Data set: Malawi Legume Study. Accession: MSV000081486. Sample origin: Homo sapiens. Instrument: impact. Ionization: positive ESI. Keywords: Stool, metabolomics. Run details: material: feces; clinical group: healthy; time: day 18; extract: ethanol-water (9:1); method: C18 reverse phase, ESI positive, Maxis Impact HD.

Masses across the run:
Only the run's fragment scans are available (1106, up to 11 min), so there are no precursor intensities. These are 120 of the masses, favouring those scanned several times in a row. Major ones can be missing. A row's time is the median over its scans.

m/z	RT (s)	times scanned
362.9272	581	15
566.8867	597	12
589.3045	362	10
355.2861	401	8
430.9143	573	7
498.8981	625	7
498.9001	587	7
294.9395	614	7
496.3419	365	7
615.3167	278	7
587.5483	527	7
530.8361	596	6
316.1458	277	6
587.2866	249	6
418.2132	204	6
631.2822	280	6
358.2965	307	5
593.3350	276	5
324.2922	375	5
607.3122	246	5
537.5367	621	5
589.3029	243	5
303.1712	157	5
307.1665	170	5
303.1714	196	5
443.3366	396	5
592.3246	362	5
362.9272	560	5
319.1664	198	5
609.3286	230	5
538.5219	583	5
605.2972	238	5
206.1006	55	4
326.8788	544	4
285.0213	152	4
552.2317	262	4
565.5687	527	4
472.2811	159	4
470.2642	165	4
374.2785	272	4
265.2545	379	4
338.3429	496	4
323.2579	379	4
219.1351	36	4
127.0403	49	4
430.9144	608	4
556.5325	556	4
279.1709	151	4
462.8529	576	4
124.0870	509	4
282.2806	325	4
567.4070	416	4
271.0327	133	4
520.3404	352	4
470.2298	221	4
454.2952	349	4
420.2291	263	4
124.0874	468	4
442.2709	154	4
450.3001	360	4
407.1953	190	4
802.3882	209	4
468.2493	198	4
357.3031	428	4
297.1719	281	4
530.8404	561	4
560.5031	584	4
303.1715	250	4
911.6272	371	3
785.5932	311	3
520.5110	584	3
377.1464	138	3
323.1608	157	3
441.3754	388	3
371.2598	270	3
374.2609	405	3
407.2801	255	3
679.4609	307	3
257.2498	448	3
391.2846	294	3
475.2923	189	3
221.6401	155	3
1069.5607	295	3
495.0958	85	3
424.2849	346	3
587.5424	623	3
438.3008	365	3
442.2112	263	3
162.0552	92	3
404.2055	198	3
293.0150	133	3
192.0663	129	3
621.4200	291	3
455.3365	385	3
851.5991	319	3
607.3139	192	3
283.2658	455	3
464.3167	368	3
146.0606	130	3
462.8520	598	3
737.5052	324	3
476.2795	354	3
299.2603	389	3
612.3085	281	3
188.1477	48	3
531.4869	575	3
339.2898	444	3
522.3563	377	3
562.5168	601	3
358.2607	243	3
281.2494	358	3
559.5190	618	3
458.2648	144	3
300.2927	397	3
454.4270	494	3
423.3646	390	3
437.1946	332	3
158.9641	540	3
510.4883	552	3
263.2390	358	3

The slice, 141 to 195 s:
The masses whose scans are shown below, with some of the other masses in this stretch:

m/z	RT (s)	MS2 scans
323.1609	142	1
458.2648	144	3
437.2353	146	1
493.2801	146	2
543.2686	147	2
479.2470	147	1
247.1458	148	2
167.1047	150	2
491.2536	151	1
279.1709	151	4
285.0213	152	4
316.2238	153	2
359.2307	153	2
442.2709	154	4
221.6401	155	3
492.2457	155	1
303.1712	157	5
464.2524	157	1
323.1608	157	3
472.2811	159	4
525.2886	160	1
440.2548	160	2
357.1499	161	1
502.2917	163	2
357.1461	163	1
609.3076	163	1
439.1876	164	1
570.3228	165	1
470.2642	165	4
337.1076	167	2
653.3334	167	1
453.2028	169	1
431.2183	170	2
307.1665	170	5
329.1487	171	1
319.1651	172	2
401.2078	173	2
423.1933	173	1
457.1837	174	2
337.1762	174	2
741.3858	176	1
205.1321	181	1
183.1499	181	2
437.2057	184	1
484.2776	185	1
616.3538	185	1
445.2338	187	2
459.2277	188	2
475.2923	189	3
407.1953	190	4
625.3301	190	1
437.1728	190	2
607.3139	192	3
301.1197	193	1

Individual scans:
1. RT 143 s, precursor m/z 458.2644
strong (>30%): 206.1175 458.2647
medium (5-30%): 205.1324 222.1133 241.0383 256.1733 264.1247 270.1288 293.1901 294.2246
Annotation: Best ion formula, uncertain: C25H36N3O5+.

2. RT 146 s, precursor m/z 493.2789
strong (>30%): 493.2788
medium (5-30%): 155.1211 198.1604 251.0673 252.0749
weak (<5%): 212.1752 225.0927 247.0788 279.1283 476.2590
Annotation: C28H37N4O4+; most likely C28H36N4O4 as [M+H]+. No structure assigned. This scan alone may not settle the call. Confidence 0.84.
Ranked candidates for C28H36N4O4 [M+H]+: 34% O=C1C2c3cc(ccc3OC2c2ccc(O)cc2)C2CC(O)=NCCCN1CCCCNCCCN2 | 10% O=C1CC2NCCCNCCCCN(CCCN1)C(=O)C1c3c(cccc32)OC1c1ccc(O)cc1 | 5% O=C1CC2NCCCNCCCCN(CCCN1)C(=O)C=Cc1ccc(O)c(c1)Oc1ccc2cc1 | 51% something else
Peaks: 493.2788 precursor | 252.0749 C14H10N3O2+ | 225.0927 C15H13O2+ | 212.1752 C11H22N3O+ | 198.1604 C10H20N3O+

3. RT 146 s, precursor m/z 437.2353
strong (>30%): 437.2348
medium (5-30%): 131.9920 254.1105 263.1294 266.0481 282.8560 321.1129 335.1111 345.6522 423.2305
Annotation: Ion formula C18H38NaO10+; adduct and structure open. Another ion of the same compound would help confirm this.

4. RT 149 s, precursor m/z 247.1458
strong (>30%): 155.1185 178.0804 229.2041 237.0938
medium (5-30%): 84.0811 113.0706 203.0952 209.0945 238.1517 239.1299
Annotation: Best ion formula, uncertain: C14H19N2O2+. This scan alone may not settle the call. Much of the strong signal is not assigned to this ion.

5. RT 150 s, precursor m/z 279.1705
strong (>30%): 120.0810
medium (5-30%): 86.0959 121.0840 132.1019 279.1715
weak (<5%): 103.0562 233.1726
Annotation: C15H23N2O3+; most likely C15H22N2O3 as [M+H]+. No structure assigned. This scan alone may not settle the call. Confidence 0.79.
Peaks: 279.1715 precursor | 132.1019 C6H14NO2+ | 120.0810 C8H10N+ | 86.0959 C5H12N+

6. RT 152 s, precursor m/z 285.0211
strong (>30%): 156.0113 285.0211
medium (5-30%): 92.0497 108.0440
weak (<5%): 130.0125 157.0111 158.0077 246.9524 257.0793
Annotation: Likely Sulfachloropyridazine, Nc1ccc(S(=O)(=O)Nc2ccc(Cl)nn2)cc1 (C10H9ClN4O2S, [M+H]+). Confidence 0.89.
Ranked candidates for C10H9ClN4O2S [M+H]+: 89% Sulfachloropyridazine, Nc1ccc(S(=O)(=O)Nc2ccc(Cl)nn2)cc1 | 4% Sulfaclozine, Nc1ccc(S(=O)(=O)Nc2cncc(Cl)n2)cc1 | 7% something else
Peaks: 285.0211 precursor | 156.0113 C6H6NO2S+ from *S(=O)(=O)c1ccc(N)cc1 | 108.0440 C6H6NO+ | 92.0497 C6H6N+ from *c1ccc(N)cc1

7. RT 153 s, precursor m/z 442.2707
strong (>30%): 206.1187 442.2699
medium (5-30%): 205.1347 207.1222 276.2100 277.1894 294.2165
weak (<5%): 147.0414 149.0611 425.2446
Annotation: C25H36N3O4+; most likely C25H35N3O4 as [M+H]+. No structure assigned. Confidence 0.85.
Ranked candidates for C25H35N3O4 [M+H]+: 11% NCCCCN(CCCNC(=O)CCc1ccc(O)cc1)C(=O)CCc1ccc(O)cc1 (in silico) | 5% O=C(CCc1ccc(O)cc1)NCCCCNCCCNC(=O)CCc1ccc(O)cc1 (in silico) | 84% something else
Peaks: 442.2699 precursor | 425.2446 C25H33N2O4+ (NH3 lost) | 294.2165 C16H28N3O2+ | 277.1894 C16H25N2O2+ | 206.1187 C12H16NO2+ | 205.1347 C12H17N2O+ | 149.0611 C9H9O2+ | 147.0414 C4H7N2O4+

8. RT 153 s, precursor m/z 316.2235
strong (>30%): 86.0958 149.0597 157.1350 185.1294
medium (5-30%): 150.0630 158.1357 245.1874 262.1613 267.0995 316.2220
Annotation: Ion formula C15H30N3O4+; adduct and structure open. This scan alone may not settle the call.

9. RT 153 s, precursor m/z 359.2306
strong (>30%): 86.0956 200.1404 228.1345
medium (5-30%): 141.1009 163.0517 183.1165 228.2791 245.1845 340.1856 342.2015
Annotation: Low-mass fragments fit 86.0956 C5H12N+. Formula candidates: C16H31N4O5+ 0.17. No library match.

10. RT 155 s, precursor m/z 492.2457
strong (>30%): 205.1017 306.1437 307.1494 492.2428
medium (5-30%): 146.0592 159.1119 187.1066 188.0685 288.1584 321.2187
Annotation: Best ion formula, uncertain: C23H34N5O7+. Confidence 0.63.
Ranked candidates for C23H33N5O7 [M+H]+: 9% CC(C)C(NC(=O)C(N)CO)C(=O)NC(CCO)C(=O)NC(Cc1c[nH]c2ccccc12)C(=O)O (in silico) | 3% CC(C)C(NC(=O)C(N)CO)C(=O)NC(C(=O)NC(Cc1c[nH]c2ccccc12)C(=O)O)C(C)O (in silico) | 88% something else
Peaks: 492.2428 precursor | 321.2187 C18H29N2O3+ | 306.1437 C15H20N3O4+ | 288.1584 C17H22NO3+ | 205.1017 C16H13+ | 146.0592 C9H8NO+

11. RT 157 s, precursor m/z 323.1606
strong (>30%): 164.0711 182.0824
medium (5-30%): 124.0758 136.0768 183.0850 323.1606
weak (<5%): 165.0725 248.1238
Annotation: Best ion formula, uncertain: C16H23N2O5+. Confidence 0.51.
Peaks: 323.1606 precursor | 182.0824 C9H12NO3+ | 164.0711 C9H10NO2+ | 136.0768 C8H10NO+ | 124.0758 C7H10NO+

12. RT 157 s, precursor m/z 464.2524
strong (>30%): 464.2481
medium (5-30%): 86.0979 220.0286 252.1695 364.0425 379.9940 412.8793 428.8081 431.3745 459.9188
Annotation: Comes out with scan 7, and the two masses fit one molecule, C25H35N3O4, as [M+H]+ there and [M+Na]+ here. The ion is then C25H35N3NaO4+.

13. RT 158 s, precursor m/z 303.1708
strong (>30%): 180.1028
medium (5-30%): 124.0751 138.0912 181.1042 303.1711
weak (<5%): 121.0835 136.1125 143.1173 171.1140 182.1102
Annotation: Best ion formula, uncertain: C17H23N2O3+. Confidence 0.53.
Peaks: 303.1711 precursor | 180.1028 C10H14NO2+ | 138.0912 C8H12NO+ | 136.1125 C9H14N+ | 124.0751 C7H10NO+

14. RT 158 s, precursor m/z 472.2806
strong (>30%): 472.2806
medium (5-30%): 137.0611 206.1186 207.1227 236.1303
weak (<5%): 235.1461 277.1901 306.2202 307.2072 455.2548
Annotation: Best ion formula, uncertain: C26H38N3O5+. Confidence 0.64.
Ranked candidates for C26H37N3O5 [M+H]+: 7% COc1cc(CCC(=O)NCCCN(CCCCN)C(=O)CCc2ccc(O)cc2)ccc1O (in silico) | 3% COc1cc(CCC(=O)NCCCCNCCCNC(=O)CCc2ccc(O)cc2)ccc1O (in silico) | 90% something else
Peaks: 472.2806 precursor | 455.2548 C26H35N2O5+ (NH3 lost) | 307.2072 C22H27O+ | 277.1901 C16H25N2O2+ | 235.1461 C13H19N2O2+ | 206.1186 C12H16NO2+

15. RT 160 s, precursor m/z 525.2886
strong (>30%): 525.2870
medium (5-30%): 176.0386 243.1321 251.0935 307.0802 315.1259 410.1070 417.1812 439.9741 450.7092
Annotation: Ion formula C22H46NaO12+; adduct and structure open. Another ion of the same compound would help confirm this.

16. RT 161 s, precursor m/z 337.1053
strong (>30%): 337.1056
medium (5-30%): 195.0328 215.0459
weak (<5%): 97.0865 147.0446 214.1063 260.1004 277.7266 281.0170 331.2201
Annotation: Ion formula C18H18NaO5+; adduct and structure open. Another ion of the same compound would help confirm this.

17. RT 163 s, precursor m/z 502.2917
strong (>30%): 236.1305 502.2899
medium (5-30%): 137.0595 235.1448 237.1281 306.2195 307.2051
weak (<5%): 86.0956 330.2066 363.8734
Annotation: Best ion formula, uncertain: C27H40N3O6+. Confidence 0.58.
Peaks: 502.2899 precursor | 330.2066 C20H28NO3+ | 307.2051 C22H27O+ | 237.1281 C17H17O+ | 235.1448 C13H19N2O2+ | 137.0595 C8H9O2+ | 86.0956 C5H12N+

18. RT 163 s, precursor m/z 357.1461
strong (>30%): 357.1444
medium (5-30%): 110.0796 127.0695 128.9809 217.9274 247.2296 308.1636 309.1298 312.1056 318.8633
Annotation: Best ion formula, uncertain: C19H21N2O5+. This scan alone may not settle the call.

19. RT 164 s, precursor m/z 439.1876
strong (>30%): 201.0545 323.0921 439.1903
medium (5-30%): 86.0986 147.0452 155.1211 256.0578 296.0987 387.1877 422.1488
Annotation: Best ion formula, uncertain: C24H27N2O6+. This scan alone may not settle the call.

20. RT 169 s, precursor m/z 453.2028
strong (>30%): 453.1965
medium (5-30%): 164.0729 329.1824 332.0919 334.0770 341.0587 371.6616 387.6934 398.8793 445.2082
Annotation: Best ion formula, uncertain: C23H30N2NaO6+. Another ion of the same compound would help confirm this.

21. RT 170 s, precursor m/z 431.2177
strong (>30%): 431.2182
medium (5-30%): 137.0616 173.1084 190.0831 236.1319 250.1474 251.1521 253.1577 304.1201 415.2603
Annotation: Best ion formula, uncertain: C23H31N2O6+. This scan alone may not settle the call.

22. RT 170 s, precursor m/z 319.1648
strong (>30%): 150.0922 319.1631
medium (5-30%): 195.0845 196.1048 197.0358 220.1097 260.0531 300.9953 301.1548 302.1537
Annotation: Best ion formula, uncertain: C17H23N2O4+. This scan alone may not settle the call.

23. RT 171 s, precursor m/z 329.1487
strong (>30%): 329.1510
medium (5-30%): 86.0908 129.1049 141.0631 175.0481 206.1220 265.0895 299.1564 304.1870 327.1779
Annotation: Best ion formula, uncertain: C18H21N2O4+. This scan alone may not settle the call.

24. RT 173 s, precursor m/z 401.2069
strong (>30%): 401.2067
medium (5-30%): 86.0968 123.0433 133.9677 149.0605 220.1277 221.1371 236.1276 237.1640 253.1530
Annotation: C22H29N2O5+; most likely C22H28N2O5 as [M+H]+. No structure assigned. This scan alone may not settle the call. Confidence 0.91.
Ranked candidates for C22H28N2O5 [M+H]+: 20% O=C(CCc1ccc(O)cc1)NCCCCNC(=O)CCc1ccc(O)c(O)c1 (in silico) | 80% something else
Peaks: 401.2067 precursor | 253.1530 C13H21N2O3+ | 237.1640 C18H21+ | 236.1276 C13H18NO3+ | 149.0605 C9H9O2+ | 123.0433 C7H7O2+ | 86.0968 C5H12N+

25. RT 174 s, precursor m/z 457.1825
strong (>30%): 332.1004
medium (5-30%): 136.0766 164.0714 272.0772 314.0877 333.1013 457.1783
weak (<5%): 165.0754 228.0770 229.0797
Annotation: Low-mass fragments fit 136.0766 C8H10NO+. No confident formula. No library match.

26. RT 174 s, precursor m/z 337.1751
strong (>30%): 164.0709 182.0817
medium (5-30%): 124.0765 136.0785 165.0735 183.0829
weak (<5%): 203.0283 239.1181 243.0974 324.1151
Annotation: C17H25N2O5+; most likely C17H24N2O5 as [M+H]+. No structure assigned. This scan alone may not settle the call. Confidence 0.72.
Peaks: 182.0817 C9H12NO3+ | 164.0709 C9H10NO2+ | 124.0765 C7H10NO+

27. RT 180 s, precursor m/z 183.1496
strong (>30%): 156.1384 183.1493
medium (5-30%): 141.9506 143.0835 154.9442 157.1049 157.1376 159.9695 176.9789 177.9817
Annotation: C10H19N2O+; most likely C10H18N2O as [M+H]+. No structure assigned. This scan alone may not settle the call. Confidence 0.86.
Peaks: 183.1493 precursor | 156.1384 C9H18NO+ (HCN lost)

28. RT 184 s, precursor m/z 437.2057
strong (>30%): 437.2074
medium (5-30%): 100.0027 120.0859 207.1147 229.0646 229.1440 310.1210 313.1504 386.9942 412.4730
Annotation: Best ion formula, uncertain: C23H30N2NaO5+. This scan alone may not settle the call.

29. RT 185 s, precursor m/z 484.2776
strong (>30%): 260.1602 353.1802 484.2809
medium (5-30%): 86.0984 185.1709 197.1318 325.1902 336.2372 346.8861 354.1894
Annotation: Best ion formula, uncertain: C27H38N3O5+. This scan alone may not settle the call. Much of the strong signal is not assigned to this ion.

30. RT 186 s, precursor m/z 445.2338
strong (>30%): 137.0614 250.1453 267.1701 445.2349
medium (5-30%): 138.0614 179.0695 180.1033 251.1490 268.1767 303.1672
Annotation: Tentatively JBIR-94, COc1cc(CCC(=O)NCCCCNC(=O)CCc2ccc(O)c(OC)c2)ccc1O (C24H32N2O6, [M+H]+). Confidence 0.50. Likely class: Phenols.
Ranked candidates for C24H32N2O6 [M+H]+: 50% JBIR-94, COc1cc(CCC(=O)NCCCCNC(=O)CCc2ccc(O)c(OC)c2)ccc1O | 50% something else
Peaks: 445.2349 precursor | 268.1767 C11H26NO6+ | 267.1701 C14H23N2O3+ | 250.1453 C14H20NO3+ | 180.1033 C10H14NO2+ | 179.0695 C10H11O3+

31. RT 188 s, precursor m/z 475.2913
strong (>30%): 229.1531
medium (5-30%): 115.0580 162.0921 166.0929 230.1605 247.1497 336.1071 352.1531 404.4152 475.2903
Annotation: Best ion formula, uncertain: C25H39N4O5+. This scan alone may not settle the call. Confidence 0.77.
Peaks: 475.2903 precursor | 247.1497 C19H19+ | 229.1531 C11H21N2O3+ | 162.0921 C10H12NO+

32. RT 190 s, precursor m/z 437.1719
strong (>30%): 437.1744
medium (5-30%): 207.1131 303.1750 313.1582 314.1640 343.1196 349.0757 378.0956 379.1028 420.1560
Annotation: Best ion formula, uncertain: C24H25N2O6+. This scan alone may not settle the call.

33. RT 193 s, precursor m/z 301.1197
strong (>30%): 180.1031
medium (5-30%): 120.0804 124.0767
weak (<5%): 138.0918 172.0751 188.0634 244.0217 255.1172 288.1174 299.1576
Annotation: Best ion formula, uncertain: C16H17N2O4+. This scan alone may not settle the call. Confidence 0.71.
Peaks: 180.1031 C10H14NO2+ | 172.0751 C11H10NO+ | 138.0918 C8H12NO+ | 124.0767 C7H10NO+ | 120.0804 C8H10N+

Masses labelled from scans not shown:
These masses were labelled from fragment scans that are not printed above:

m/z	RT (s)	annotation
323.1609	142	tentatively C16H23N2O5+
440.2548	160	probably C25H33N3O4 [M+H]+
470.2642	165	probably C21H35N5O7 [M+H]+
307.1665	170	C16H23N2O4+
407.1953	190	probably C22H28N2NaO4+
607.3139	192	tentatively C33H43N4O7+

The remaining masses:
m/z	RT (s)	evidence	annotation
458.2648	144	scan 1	tentatively C25H36N3O5+
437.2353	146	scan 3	probably C18H38NaO10+
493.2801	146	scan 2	probably C28H36N4O4 [M+H]+
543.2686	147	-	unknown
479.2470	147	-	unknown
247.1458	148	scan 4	tentatively C14H19N2O2+ (the spectrum may be mixed)
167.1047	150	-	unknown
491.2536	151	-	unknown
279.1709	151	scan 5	probably C15H22N2O3 [M+H]+
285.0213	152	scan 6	likely Sulfachloropyridazine, C10H9ClN4O2S [M+H]+, often an added standard
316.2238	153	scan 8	probably C15H30N3O4+
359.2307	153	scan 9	unknown
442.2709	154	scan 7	probably C25H35N3O4 [M+H]+
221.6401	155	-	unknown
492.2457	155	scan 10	tentatively C23H34N5O7+
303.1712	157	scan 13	tentatively C17H23N2O3+
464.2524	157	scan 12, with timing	probably [M+Na]+ of the molecule that gives 442.2709 (C25H35N3O4)
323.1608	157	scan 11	tentatively C16H23N2O5+
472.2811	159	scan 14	tentatively C26H38N3O5+
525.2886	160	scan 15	probably C22H46NaO12+
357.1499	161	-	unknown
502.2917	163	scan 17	tentatively C27H40N3O6+
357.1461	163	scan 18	tentatively C19H21N2O5+
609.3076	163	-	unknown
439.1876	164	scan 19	tentatively C24H27N2O6+
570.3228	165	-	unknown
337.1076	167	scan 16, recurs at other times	probably C18H18NaO5+ (perhaps background, or a peak's tail)
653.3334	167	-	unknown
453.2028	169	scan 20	tentatively C23H30N2NaO6+
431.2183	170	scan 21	tentatively C23H31N2O6+
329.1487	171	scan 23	tentatively C18H21N2O4+
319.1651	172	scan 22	tentatively C17H23N2O4+
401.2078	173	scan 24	probably C22H28N2O5 [M+H]+
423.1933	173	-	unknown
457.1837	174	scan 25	unknown
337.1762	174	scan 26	probably C17H24N2O5 [M+H]+
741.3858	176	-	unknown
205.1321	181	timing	probably [M+Na]+ of the molecule that gives 183.1499 (C10H18N2O)
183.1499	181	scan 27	probably C10H18N2O [M+H]+
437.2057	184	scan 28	tentatively C23H30N2NaO5+
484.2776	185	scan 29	tentatively C27H38N3O5+ (the spectrum may be mixed)
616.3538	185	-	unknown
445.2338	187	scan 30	tentatively JBIR-94, C24H32N2O6 [M+H]+
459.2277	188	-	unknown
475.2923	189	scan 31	tentatively C25H39N4O5+
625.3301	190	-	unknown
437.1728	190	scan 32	tentatively C24H25N2O6+
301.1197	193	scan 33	tentatively C16H17N2O4+

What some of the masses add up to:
- At 154 s, 2 masses probably come from one molecule, C25H35N3O4: 442.2709 [M+H]+ and 464.2524 [M+Na]+.
- At 181 s, 2 masses probably come from one molecule, C10H18N2O: 183.1499 [M+H]+ and 205.1321 [M+Na]+.